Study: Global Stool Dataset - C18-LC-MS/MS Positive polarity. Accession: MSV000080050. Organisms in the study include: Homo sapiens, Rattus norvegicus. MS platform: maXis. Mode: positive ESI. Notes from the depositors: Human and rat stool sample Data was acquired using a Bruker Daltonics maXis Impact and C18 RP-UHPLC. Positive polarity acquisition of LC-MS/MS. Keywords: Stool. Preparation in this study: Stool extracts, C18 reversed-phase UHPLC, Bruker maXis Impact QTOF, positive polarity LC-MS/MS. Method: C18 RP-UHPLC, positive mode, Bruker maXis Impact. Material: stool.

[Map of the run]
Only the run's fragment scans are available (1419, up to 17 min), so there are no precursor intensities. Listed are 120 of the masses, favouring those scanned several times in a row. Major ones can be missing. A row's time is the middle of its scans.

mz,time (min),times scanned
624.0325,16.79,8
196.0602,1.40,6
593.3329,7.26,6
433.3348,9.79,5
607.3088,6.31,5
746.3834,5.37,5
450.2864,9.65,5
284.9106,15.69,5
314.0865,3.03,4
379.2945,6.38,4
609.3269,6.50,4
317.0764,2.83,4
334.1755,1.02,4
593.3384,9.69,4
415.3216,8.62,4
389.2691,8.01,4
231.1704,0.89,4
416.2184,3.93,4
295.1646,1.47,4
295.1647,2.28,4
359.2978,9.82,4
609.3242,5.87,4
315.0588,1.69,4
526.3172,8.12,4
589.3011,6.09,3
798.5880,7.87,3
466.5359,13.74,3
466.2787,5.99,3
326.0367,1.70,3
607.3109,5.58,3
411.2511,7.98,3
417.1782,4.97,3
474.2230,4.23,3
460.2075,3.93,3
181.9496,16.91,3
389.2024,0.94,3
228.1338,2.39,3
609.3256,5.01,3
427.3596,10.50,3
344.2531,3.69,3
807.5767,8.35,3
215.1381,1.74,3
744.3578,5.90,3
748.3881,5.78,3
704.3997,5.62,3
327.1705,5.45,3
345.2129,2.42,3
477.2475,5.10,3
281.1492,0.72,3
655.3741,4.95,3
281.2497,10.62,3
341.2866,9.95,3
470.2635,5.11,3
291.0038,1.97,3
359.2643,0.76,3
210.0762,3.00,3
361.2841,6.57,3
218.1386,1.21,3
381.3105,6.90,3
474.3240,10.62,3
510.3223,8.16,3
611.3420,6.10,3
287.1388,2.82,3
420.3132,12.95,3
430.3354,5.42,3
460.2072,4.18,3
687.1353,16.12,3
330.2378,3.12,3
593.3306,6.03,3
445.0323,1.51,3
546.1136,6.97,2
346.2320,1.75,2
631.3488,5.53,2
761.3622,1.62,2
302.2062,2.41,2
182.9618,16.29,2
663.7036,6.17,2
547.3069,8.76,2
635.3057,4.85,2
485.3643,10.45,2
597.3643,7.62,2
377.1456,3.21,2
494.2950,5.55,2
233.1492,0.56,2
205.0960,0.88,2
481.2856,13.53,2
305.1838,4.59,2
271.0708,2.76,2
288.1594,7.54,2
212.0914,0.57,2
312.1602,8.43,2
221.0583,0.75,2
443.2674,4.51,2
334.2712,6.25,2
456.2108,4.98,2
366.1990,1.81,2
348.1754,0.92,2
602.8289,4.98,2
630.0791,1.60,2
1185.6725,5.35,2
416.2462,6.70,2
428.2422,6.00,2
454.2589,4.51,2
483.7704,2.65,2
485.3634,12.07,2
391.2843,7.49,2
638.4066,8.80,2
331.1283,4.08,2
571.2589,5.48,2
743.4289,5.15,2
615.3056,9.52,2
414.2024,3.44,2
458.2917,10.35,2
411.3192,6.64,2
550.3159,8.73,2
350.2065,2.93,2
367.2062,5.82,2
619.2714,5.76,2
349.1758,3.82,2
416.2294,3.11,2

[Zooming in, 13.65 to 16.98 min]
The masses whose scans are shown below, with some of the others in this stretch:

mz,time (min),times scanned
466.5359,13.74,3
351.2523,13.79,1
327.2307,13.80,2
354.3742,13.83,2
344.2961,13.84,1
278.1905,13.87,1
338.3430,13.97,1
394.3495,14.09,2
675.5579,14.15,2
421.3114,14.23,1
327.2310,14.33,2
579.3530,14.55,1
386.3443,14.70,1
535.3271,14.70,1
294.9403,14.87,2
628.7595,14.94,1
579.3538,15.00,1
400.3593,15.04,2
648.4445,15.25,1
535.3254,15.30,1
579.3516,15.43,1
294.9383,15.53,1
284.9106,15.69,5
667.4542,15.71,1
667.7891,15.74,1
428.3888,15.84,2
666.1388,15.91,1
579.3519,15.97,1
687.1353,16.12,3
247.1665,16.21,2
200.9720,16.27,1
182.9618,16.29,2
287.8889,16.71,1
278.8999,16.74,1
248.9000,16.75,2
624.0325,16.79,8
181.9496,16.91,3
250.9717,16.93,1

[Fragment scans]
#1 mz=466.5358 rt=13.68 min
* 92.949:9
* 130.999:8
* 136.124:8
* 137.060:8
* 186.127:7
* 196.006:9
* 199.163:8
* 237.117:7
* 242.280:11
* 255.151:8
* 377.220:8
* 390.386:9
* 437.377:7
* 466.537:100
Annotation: Ion formula probably C32H68N+. This scan alone may not settle the call.

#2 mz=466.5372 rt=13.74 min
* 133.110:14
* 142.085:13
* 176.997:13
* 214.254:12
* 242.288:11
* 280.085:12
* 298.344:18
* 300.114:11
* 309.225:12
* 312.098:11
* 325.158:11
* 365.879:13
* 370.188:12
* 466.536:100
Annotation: Ion formula probably C32H68N+. This scan alone may not settle the call. Some main peaks are unassigned, so the spectrum may be mixed.

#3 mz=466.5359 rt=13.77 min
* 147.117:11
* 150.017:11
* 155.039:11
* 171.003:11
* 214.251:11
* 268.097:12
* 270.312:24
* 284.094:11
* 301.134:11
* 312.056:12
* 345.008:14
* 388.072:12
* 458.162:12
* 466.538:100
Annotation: Ion formula probably C32H68N+. This scan alone may not settle the call. Some main peaks are unassigned, so the spectrum may be mixed.

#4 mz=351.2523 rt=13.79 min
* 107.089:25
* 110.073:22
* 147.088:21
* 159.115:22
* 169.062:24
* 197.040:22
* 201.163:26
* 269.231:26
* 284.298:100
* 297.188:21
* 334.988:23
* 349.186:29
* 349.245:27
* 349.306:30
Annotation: Ion formula probably C21H35O4+. This spectrum alone may not be enough to confirm it. Some main peaks are unassigned, so the spectrum may be mixed.

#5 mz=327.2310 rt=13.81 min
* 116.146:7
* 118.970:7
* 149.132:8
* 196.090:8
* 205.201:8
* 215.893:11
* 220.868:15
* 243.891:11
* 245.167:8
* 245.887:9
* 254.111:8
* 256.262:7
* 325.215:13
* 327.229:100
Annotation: Ion formula probably C20H32NaO2+. Another ion of the same compound would help confirm this.

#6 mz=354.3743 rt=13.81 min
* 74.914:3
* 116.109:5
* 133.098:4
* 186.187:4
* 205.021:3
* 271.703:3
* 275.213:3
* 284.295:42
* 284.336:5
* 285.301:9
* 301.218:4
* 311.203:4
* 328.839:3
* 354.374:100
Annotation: C23H48NO+; most likely C23H47NO as [M+H]+. No structure assigned. Estimated probability 0.79. Class: Fatty Acyls.
Chance of each structure for C23H47NO [M+H]+: amylamine-C18:0, CCCCCCCCCCCCCCCCCC(=O)NCCCCC (0.08); N-(3-methylbutyl)octadecanamide, CCCCCCCCCCCCCCCCCC(=O)NCCC(C)C (0.05); none of these (0.87)
Annotated peaks: m/z 186.187 C11H24NO+; m/z 284.295 C18H38NO+; m/z 354.374 C23H48NO+ (precursor)

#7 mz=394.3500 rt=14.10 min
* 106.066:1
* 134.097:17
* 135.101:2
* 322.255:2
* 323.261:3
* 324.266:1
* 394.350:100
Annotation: [M+H]+ of C28H43N, probably DODPA, CC(C)(C)CC(C)(C)c1ccc(Nc2ccc(C(C)(C)CC(C)(C)C)cc2)cc1. Estimated probability 0.71.
Chance of each structure for C28H43N [M+H]+: DODPA, CC(C)(C)CC(C)(C)c1ccc(Nc2ccc(C(C)(C)CC(C)(C)C)cc2)cc1 (0.71); CCCCCC(C)(C)c1ccc(Nc2ccc(C(C)(C)CCCCC)cc2)cc1 (0.12); CCC(C)(C)C(C)(C)c1ccc(Nc2ccc(C(C)(C)C(C)(C)CC)cc2)cc1 (0.04); none of these (0.13)
Annotated peaks: m/z 134.097 C9H12N+; m/z 322.255 C23H32N+ (*C(C)(C)c1ccc(Nc2ccc(C(C)(C)CC(C)(C)C)cc2)cc1); m/z 394.350 C28H44N+ (precursor)

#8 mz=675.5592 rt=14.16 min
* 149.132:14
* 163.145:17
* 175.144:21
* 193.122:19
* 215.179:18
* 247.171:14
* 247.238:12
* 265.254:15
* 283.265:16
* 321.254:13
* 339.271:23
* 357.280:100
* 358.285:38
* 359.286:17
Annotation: C42H75O6+; most likely C42H74O6 as [M+H]+. No structure assigned. Estimated probability 0.83.
Chance of each structure for C42H74O6 [M+H]+: CCCCCCC(O)CCCCCCCCCCC(=O)OC1CCC2(C)C(CCC3C2CC(O)C2(C)C(C(C)CCC(=O)O)CCC32)C1 (in silico) (0.08); CCCCCCC(O)CCCCCCCCCCC(=O)OC1CCC2(C)C(C1)CC(O)C1C2CCC2(C)C(C(C)CCC(=O)O)CCC12 (in silico) (0.06); none of these (0.86)
Annotated peaks: m/z 149.132 C11H17+; m/z 193.122 C12H17O2+; m/z 215.179 C16H23+; m/z 247.171 C16H23O2+; m/z 265.254 C18H33O+; m/z 283.265 C18H35O2+; m/z 321.254 C24H33+; m/z 339.271 C24H35O+; m/z 357.280 C24H37O2+

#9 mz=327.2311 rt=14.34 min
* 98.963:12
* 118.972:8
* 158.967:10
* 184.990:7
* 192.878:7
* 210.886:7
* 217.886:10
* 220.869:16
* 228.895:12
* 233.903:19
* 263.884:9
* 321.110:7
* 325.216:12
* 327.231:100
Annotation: Ion formula probably C22H31O2+. This scan alone may not settle the call.

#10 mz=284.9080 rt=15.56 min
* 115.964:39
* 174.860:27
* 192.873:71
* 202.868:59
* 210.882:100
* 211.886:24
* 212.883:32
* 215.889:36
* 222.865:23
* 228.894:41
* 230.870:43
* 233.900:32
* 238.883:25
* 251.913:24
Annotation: Reads as inorganic or metal-containing ion. Estimated probability 0.80.

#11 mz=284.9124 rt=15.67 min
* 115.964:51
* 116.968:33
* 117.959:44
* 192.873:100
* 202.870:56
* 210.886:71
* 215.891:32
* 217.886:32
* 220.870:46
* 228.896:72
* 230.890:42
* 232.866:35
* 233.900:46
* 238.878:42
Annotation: Reads as inorganic or metal-containing ion. This scan alone may not settle the call. Estimated probability 0.78.

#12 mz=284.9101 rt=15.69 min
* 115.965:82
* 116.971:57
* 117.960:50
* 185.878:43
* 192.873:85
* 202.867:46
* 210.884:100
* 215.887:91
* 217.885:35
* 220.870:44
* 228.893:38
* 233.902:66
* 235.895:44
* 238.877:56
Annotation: Reads as inorganic or metal-containing ion. Estimated probability 0.80.

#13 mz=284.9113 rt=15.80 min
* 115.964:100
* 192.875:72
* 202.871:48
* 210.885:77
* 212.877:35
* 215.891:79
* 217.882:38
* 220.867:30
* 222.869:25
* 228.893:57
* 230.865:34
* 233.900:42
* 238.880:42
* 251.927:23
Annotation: Reads as inorganic or metal-containing ion. Estimated probability 0.80.

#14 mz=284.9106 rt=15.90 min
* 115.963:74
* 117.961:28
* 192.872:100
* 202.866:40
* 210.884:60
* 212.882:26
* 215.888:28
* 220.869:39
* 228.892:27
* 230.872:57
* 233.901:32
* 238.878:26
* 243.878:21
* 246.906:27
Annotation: Reads as inorganic or metal-containing ion. Estimated probability 0.80.

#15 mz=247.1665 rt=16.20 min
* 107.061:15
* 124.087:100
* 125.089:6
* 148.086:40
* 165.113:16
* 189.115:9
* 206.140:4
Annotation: Ion formula probably C12H19N6+. Estimated probability 0.74.
Annotated peaks: m/z 107.061 C6H7N2+; m/z 124.087 C6H10N3+; m/z 148.086 C8H10N3+; m/z 165.113 C8H13N4+; m/z 189.115 C10H13N4+

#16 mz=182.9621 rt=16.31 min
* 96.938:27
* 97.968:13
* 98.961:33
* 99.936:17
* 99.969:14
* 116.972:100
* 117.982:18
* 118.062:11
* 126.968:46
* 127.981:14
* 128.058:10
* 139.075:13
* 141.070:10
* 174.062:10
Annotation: Reads as inorganic or metal-containing ion. This scan alone may not settle the call. Estimated probability 0.78.

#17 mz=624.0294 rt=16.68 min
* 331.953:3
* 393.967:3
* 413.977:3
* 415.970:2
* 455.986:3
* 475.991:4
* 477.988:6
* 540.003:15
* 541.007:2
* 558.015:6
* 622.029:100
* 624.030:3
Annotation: Reads as inorganic or metal-containing ion. This scan alone may not settle the call. Estimated probability 0.56.

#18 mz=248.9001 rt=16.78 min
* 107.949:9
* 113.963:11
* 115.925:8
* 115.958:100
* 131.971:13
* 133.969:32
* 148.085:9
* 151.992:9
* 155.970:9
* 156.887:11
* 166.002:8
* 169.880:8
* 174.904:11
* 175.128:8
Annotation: Reads as inorganic or metal-containing ion. This scan alone may not settle the call. Estimated probability 0.78.

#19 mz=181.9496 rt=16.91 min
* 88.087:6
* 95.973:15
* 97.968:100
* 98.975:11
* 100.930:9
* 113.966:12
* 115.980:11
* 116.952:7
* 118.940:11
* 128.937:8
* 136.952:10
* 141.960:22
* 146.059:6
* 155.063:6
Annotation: Reads as inorganic or metal-containing ion. This scan alone may not settle the call. Estimated probability 0.76.

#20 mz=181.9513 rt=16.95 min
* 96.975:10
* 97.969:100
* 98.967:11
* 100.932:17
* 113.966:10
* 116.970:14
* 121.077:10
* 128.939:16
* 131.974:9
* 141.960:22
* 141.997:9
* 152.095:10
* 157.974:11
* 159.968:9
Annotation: Reads as inorganic or metal-containing ion. This scan alone may not settle the call. Estimated probability 0.78.

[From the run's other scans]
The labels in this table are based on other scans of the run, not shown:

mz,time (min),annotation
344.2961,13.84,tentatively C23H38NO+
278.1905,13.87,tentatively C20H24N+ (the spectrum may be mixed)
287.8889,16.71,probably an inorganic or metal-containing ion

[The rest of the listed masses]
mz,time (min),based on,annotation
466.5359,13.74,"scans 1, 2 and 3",tentatively C32H68N+
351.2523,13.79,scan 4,tentatively C21H35O4+ (the spectrum may be mixed)
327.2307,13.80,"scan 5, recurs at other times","tentatively C20H32NaO2+ (perhaps background, or a peak's tail)"
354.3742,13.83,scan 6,probably C23H47NO [M+H]+
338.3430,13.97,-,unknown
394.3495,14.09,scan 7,"likely DODPA, C28H43N [M+H]+, usually a lab contaminant"
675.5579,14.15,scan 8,probably C42H74O6 [M+H]+
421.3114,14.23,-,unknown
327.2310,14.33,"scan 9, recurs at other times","tentatively C22H31O2+ (perhaps background, or a peak's tail)"
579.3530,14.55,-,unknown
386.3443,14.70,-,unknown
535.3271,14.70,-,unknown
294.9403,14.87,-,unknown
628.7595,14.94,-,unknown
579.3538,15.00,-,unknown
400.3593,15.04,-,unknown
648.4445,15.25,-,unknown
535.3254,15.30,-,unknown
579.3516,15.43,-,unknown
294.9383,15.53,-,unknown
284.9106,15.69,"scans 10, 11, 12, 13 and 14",probably an inorganic or metal-containing ion
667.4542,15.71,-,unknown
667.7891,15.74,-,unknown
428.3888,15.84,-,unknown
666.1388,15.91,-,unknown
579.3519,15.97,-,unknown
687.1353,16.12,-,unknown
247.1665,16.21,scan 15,tentatively C12H19N6+
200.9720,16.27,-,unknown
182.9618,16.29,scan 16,probably an inorganic or metal-containing ion
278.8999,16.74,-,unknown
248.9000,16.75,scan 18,probably an inorganic or metal-containing ion
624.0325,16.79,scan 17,probably an inorganic or metal-containing ion
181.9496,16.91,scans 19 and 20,probably an inorganic or metal-containing ion
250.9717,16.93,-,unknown